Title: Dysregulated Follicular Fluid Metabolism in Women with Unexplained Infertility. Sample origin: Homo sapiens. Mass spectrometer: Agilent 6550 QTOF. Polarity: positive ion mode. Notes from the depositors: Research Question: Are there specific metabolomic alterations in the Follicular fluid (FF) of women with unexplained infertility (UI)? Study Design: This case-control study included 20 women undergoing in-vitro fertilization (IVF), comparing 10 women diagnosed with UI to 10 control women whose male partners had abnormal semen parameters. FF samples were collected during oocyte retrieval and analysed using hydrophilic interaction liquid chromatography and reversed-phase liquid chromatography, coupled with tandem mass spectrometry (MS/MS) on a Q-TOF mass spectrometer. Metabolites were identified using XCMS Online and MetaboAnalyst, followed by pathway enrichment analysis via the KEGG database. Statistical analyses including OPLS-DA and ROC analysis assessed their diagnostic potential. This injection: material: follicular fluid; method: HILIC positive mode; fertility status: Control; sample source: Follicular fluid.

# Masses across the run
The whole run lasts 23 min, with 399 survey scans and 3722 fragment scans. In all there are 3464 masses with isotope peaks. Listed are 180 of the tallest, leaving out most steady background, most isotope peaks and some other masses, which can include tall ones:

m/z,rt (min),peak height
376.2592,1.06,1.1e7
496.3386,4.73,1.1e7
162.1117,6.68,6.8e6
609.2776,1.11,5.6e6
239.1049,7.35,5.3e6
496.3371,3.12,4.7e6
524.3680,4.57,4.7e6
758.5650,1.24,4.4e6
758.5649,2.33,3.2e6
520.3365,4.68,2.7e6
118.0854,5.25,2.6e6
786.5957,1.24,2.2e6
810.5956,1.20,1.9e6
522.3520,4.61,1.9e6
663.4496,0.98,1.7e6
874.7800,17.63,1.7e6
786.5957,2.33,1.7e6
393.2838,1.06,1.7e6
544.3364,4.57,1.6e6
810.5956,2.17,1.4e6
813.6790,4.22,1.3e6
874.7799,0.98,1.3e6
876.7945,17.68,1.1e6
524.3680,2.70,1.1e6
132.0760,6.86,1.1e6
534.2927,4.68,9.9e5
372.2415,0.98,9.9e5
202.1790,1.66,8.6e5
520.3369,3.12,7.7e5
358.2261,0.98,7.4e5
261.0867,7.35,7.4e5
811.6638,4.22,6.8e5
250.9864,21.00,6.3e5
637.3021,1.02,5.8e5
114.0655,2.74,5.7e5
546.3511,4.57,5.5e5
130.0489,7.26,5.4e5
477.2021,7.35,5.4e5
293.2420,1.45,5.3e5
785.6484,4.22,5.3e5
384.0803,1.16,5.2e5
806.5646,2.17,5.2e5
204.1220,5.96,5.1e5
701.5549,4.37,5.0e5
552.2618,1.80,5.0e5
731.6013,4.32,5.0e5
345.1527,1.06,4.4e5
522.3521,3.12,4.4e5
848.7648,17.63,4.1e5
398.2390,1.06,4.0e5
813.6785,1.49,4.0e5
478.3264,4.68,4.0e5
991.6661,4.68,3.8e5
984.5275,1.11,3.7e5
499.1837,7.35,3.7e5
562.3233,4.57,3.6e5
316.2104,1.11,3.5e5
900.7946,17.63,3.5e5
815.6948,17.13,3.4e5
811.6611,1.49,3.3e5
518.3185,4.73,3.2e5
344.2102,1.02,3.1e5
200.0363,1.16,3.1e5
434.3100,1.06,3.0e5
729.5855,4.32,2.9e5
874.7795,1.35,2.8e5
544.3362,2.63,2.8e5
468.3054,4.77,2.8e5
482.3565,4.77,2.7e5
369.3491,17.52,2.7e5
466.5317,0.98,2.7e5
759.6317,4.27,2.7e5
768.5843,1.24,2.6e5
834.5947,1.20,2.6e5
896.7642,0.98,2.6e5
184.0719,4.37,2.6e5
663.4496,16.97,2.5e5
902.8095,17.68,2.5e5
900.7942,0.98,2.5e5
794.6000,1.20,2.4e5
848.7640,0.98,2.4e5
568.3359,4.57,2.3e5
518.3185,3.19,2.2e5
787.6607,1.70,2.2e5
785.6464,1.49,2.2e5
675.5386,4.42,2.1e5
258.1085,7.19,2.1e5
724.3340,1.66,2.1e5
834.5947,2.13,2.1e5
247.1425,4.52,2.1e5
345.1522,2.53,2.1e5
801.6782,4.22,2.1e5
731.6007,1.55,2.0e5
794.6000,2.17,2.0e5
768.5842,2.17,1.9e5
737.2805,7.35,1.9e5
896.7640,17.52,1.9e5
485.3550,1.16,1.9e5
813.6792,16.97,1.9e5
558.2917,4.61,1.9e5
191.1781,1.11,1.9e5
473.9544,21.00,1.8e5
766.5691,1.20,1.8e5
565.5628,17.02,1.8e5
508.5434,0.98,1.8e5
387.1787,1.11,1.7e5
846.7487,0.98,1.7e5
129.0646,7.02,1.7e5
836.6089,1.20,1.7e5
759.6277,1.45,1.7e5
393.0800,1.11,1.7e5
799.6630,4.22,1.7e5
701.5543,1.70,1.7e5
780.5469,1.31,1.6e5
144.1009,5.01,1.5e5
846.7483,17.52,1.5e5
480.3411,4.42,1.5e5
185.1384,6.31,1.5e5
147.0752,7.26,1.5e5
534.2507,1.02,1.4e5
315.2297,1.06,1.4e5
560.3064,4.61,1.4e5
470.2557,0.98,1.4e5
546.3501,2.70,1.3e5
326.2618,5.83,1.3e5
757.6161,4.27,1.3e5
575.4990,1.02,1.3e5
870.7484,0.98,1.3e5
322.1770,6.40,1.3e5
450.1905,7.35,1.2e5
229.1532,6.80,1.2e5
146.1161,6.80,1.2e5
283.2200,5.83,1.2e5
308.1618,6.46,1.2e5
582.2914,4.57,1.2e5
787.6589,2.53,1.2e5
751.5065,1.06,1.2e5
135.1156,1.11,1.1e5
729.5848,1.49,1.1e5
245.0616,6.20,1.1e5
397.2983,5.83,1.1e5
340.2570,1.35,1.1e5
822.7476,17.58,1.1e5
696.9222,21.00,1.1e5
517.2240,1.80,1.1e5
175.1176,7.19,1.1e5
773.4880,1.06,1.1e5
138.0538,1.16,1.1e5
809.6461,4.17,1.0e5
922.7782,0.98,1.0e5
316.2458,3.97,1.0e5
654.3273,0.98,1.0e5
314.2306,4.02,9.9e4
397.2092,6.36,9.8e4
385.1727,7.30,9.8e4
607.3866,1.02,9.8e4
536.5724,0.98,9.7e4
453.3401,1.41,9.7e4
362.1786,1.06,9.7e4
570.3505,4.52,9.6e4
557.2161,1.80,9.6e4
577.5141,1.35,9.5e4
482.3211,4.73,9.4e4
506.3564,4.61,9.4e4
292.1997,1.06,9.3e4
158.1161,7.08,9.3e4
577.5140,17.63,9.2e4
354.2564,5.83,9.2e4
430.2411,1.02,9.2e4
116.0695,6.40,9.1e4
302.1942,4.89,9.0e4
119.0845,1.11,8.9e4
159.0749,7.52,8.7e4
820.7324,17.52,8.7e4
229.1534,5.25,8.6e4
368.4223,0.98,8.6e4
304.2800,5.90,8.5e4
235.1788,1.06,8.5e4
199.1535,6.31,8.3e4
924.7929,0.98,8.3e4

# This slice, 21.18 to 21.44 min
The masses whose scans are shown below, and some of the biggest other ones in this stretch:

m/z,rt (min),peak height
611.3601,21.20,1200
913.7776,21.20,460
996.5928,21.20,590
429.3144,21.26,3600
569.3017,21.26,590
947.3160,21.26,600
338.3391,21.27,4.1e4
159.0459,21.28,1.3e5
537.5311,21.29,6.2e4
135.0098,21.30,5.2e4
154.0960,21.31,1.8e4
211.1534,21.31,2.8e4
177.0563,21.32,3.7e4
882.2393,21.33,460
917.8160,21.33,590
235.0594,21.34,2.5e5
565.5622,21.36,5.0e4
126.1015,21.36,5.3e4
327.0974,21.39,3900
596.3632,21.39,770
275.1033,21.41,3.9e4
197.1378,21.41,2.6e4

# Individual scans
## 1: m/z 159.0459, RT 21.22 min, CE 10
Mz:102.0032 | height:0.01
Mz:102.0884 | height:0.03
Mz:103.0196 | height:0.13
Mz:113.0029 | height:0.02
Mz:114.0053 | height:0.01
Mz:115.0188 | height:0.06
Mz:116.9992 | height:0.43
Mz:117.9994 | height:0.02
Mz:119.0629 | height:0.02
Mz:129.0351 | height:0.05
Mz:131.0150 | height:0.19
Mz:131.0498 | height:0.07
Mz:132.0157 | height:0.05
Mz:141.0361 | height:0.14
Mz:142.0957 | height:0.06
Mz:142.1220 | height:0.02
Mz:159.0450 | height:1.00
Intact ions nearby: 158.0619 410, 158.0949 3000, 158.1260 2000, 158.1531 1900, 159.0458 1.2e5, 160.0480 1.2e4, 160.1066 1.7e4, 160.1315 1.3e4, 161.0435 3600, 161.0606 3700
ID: Losses from the precursor: H2O to 141.0361, C2H4 to 131.0150, CH2O to 129.0351, C3H6 to 116.9992. Candidate ion formulas, none certain: C7H11O2S+, score 0.66. Under C7H11O2S+: assigned product ions: 141.0361 C7H9OS+, 131.0150 C5H7O2S+, 129.0351 C6H9OS+, 116.9992 C4H5O2S+, 103.0196 C4H7OS+. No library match.

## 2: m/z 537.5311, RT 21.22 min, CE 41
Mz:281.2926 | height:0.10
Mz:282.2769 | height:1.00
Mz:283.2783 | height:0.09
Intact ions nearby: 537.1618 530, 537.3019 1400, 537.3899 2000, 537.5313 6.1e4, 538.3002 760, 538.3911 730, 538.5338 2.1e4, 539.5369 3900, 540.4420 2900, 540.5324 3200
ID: [M+H]+ of C34H68N2O2; a weak lead is N-[2-(hexadecanoylamino)ethyl]hexadecanamide, CCCCCCCCCCCCCCCC(=O)NCCNC(=O)CCCCCCCCCCCCCCC or something close to it.
Fragment ions: 281.2926 C18H37N2+ | 282.2769 C18H36NO+

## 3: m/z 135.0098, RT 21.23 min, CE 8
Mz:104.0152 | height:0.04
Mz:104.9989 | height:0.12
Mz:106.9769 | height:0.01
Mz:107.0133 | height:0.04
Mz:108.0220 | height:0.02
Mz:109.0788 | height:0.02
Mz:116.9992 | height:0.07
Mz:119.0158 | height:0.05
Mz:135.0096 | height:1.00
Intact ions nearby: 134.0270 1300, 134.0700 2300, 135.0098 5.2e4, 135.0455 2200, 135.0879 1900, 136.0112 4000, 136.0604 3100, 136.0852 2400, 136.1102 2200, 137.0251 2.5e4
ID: Losses from the precursor: H2O to 116.9992, CH2O to 104.9989. Formula: undetermined. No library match.

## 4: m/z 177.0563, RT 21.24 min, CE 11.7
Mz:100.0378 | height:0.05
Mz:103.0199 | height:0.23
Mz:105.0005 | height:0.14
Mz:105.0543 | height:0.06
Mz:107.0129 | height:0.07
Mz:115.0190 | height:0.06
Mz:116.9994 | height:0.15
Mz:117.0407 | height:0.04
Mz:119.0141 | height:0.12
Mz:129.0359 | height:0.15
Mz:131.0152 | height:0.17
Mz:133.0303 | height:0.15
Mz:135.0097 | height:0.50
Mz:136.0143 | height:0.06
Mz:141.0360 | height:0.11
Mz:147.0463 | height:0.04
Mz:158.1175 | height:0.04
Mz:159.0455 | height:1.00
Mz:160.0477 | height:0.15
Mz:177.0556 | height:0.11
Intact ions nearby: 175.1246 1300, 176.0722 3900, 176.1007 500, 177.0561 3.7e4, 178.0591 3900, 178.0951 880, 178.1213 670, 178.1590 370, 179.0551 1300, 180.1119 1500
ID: Likely aluminium adduct ion: AlC5H12NO4+.

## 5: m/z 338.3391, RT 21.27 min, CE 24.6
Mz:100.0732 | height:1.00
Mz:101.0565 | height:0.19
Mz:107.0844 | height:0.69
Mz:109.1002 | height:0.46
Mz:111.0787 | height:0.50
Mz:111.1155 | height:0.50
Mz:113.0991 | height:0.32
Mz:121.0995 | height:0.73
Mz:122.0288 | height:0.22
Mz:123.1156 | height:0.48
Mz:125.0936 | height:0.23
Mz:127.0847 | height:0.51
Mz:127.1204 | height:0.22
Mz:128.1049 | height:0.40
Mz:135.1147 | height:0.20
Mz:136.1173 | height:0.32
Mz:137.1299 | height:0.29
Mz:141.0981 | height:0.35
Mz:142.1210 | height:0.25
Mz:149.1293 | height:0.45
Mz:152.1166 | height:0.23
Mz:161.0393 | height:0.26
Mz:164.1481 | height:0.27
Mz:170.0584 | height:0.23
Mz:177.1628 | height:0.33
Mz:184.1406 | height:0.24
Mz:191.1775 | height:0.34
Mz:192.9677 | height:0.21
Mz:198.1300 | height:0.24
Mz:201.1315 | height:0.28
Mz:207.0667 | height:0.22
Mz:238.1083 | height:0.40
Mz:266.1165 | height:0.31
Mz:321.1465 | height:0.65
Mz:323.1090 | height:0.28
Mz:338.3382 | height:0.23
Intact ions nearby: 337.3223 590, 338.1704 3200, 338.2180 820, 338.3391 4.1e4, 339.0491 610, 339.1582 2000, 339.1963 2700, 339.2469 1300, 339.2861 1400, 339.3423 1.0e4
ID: Ion formula probably C22H44NO+. Some main peaks are unassigned, so the spectrum may be mixed.

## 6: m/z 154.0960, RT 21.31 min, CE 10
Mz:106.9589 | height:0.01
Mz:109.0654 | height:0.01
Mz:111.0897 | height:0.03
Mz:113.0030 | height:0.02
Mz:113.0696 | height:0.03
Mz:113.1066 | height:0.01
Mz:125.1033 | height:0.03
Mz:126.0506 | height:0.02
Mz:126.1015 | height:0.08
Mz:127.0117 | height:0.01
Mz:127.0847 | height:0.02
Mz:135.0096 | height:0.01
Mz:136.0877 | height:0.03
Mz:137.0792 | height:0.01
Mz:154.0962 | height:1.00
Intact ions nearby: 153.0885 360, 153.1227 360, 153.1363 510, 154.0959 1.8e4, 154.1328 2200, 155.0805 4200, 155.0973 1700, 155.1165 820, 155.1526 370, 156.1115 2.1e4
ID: Losses from the precursor: HCN to 127.0847, CO to 126.1015, HNCO to 111.0897. Small ions: 126.1015 C6H12N3+, 113.0696 C5H9N2O+. Formula: undetermined. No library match.

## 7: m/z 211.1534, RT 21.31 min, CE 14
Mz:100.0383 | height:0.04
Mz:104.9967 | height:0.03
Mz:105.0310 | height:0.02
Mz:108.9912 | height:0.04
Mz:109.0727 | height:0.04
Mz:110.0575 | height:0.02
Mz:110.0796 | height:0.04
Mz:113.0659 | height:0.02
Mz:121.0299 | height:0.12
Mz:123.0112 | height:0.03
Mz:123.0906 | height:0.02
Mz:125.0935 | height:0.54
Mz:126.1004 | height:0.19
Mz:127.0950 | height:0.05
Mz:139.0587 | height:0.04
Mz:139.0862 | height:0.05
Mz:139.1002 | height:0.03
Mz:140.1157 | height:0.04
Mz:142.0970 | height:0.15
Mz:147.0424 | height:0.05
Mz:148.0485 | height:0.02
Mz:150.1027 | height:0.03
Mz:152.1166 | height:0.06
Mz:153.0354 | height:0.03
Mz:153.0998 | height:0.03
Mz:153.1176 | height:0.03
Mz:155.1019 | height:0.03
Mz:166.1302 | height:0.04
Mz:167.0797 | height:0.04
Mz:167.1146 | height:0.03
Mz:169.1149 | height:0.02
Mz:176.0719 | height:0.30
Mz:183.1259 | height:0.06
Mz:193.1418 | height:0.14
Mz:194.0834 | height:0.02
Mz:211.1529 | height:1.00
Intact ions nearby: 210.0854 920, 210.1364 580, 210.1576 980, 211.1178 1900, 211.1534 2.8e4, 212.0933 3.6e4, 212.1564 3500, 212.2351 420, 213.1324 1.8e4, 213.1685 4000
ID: Losses from the precursor: H2O to 193.1418. Small ions: 152.1166 C8H14N3+. Formula: undetermined. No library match.

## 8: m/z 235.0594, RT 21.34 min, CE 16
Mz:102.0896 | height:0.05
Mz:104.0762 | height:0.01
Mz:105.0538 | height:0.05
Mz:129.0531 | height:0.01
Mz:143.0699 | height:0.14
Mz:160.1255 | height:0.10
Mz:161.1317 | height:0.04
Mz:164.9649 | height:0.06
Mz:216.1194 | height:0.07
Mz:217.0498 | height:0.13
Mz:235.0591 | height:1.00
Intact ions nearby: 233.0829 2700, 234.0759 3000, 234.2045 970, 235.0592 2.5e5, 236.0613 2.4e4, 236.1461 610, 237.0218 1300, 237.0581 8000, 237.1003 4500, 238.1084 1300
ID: Losses from the precursor: H2O to 217.0498. Small ions: 129.0531 C6H9O3+. Formula: undetermined. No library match.

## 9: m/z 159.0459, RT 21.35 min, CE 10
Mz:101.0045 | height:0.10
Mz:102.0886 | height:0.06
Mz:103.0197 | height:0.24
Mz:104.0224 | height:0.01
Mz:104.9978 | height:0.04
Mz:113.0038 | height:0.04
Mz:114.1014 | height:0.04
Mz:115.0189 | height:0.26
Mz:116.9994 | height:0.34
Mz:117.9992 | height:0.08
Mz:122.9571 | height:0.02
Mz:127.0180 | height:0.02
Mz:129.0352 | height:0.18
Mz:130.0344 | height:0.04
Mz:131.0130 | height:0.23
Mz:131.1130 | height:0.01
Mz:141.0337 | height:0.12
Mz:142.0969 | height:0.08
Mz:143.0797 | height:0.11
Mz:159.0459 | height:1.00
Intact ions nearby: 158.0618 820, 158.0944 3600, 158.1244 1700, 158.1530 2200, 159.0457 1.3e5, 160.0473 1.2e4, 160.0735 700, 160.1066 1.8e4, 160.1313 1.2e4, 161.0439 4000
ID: Losses from the precursor: CH2O to 129.0352, C3H6 to 116.9994, C2H6O to 113.0038. Formula: undetermined. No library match.

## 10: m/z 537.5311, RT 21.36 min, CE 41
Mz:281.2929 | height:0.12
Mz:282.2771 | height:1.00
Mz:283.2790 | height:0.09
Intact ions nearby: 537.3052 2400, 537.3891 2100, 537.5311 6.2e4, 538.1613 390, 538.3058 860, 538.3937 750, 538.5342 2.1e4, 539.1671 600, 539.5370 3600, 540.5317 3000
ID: [M+H]+ of C34H68N2O2; a weak lead is N-[2-(hexadecanoylamino)ethyl]hexadecanamide, CCCCCCCCCCCCCCCC(=O)NCCNC(=O)CCCCCCCCCCCCCCC or something close to it. Likely class: Fatty Acyls.
Fragment ions: 281.2929 C18H37N2+ | 282.2771 C18H36NO+

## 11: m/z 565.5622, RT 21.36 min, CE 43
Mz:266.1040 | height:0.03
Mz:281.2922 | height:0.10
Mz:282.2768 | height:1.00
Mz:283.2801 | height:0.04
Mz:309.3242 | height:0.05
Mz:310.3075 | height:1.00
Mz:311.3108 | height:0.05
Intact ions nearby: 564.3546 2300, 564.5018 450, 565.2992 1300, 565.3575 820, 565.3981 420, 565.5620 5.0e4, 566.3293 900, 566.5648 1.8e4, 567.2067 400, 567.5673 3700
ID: Likely N-[2-(hexadecanoylamino)ethyl]octadecanamide, CCCCCCCCCCCCCCCCCC(=O)NCCNC(=O)CCCCCCCCCCCCCCC or a close isomer (C36H72N2O2, [M+H]+).
Fragment ions: 281.2922 C18H37N2+ | 282.2768 C18H36NO+ | 309.3242 C20H41N2+ | 310.3075 C20H40NO+

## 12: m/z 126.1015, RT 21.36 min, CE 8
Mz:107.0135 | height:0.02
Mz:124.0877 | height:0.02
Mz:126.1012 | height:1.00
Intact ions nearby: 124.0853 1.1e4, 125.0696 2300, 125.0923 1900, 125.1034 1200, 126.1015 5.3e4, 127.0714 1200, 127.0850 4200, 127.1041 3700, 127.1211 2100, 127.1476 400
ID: The ion is C6H12N3+. A better scan would help confirm this.

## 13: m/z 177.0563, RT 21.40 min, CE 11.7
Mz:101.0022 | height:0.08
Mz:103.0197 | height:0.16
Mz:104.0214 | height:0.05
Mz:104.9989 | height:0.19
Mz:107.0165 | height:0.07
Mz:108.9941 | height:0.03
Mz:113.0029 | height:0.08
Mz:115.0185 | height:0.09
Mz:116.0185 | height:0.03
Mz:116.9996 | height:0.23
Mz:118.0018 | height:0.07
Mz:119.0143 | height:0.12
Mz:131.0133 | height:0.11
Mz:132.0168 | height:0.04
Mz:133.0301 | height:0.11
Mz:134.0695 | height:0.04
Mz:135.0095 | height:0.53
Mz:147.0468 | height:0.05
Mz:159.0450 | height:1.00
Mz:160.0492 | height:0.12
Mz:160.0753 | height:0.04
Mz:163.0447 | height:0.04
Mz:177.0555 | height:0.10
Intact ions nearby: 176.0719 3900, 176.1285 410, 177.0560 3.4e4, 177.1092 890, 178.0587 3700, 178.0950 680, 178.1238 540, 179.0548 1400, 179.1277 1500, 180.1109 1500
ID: Likely aluminium adduct ion: AlC5H12NO4+.

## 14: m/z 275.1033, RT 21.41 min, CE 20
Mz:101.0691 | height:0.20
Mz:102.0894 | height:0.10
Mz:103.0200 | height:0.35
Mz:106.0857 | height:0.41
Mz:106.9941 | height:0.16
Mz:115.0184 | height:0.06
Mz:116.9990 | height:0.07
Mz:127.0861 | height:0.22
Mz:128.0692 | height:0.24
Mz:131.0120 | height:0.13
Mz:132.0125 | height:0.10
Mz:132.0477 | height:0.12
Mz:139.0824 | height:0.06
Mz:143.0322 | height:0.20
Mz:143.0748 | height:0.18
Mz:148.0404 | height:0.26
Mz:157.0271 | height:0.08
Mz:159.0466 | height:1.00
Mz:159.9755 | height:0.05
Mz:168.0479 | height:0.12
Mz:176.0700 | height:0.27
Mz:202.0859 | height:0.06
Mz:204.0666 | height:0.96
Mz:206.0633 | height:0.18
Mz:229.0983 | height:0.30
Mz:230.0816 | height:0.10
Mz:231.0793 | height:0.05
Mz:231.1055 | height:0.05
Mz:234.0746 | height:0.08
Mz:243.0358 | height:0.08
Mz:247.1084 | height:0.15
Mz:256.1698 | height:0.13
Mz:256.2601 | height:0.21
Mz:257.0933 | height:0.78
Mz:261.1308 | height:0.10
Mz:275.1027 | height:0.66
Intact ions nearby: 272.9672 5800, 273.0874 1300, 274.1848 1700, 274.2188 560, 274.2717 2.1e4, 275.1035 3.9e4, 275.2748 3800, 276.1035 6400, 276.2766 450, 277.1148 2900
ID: Losses from the precursor: H2O to 257.0933, CO to 247.1084, CH2O2 to 229.0983. Candidate ion formulas, none certain: C11H19N2O4S+, score 0.69. If right, neutral C11H18N2O4S, [M+H]+. Under C11H19N2O4S+: assigned ions: 257.0933 C11H17N2O3S+, 247.1084 C10H19N2O3S+, 229.0983 C10H17N2O2S+, 204.0666 C8H14NO3S+, 176.0700 C10H10NO2+, 159.0466 C7H11O2S+, 157.0271 C2H9N2O4S+, 143.0322 C6H7O4+, 132.0477 C5H10NOS+, 128.0692 C6H10NO2+, 127.0861 C6H11N2O+, 116.9990 C4H5O2S+, 106.0857 C4H12NO2+, 103.0200 C4H7OS+, 101.0691 C4H9N2O+. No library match.

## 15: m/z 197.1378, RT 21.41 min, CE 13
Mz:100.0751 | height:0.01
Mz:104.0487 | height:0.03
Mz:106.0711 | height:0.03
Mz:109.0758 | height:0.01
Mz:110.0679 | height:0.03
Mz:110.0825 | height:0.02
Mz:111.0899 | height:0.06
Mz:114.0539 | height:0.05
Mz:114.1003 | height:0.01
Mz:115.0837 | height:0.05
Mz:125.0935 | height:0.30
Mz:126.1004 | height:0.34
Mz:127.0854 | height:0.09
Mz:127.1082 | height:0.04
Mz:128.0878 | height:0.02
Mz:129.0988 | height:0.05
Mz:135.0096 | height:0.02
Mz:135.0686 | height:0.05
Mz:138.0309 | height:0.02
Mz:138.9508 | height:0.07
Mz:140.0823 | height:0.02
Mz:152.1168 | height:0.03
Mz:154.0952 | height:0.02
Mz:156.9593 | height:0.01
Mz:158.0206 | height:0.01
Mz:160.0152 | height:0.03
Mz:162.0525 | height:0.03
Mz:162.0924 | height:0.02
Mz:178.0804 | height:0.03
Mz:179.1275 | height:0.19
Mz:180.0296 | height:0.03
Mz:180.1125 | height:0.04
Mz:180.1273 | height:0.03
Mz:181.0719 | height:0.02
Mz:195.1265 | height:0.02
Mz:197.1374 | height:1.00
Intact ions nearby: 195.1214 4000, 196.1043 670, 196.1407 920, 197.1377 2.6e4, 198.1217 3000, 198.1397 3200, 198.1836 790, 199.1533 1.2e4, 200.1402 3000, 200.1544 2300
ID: Losses from the precursor: H2O to 179.1275. Small ions: 152.1168 C8H14N3+, 127.0854 C6H11N2O+. Formula: undetermined. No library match.

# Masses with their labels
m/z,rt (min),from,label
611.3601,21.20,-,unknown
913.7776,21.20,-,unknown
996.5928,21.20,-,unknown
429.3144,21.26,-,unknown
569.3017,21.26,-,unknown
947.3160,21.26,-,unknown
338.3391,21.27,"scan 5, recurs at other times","tentatively C22H44NO+ (the spectrum may be mixed) (perhaps background, or a peak's tail)"
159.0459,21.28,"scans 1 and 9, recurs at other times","unknown (perhaps background, or a peak's tail)"
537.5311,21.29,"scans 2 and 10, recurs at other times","tentatively N-[2-(hexadecanoylamino)ethyl]hexadecanamide or an isomer, C34H68N2O2 [M+H]+, usually a lab contaminant (perhaps background, or a peak's tail)"
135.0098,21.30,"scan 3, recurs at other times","unknown (perhaps background, or a peak's tail)"
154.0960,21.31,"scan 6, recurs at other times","unknown (perhaps background, or a peak's tail)"
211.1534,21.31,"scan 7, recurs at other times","unknown (perhaps background, or a peak's tail)"
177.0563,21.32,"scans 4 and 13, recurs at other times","probably an aluminium adduct ion (perhaps background, or a peak's tail)"
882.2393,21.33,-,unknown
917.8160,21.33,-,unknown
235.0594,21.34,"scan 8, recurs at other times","unknown (perhaps background, or a peak's tail)"
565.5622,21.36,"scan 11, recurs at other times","likely N-[2-(hexadecanoylamino)ethyl]octadecanamide or an isomer, C36H72N2O2 [M+H]+, usually a lab contaminant (perhaps background, or a peak's tail)"
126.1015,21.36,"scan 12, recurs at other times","probably C6H12N3+ (perhaps background, or a peak's tail)"
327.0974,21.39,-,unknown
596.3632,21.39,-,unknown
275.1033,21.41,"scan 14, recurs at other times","unknown (perhaps background, or a peak's tail)"
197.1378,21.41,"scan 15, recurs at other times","unknown (perhaps background, or a peak's tail)"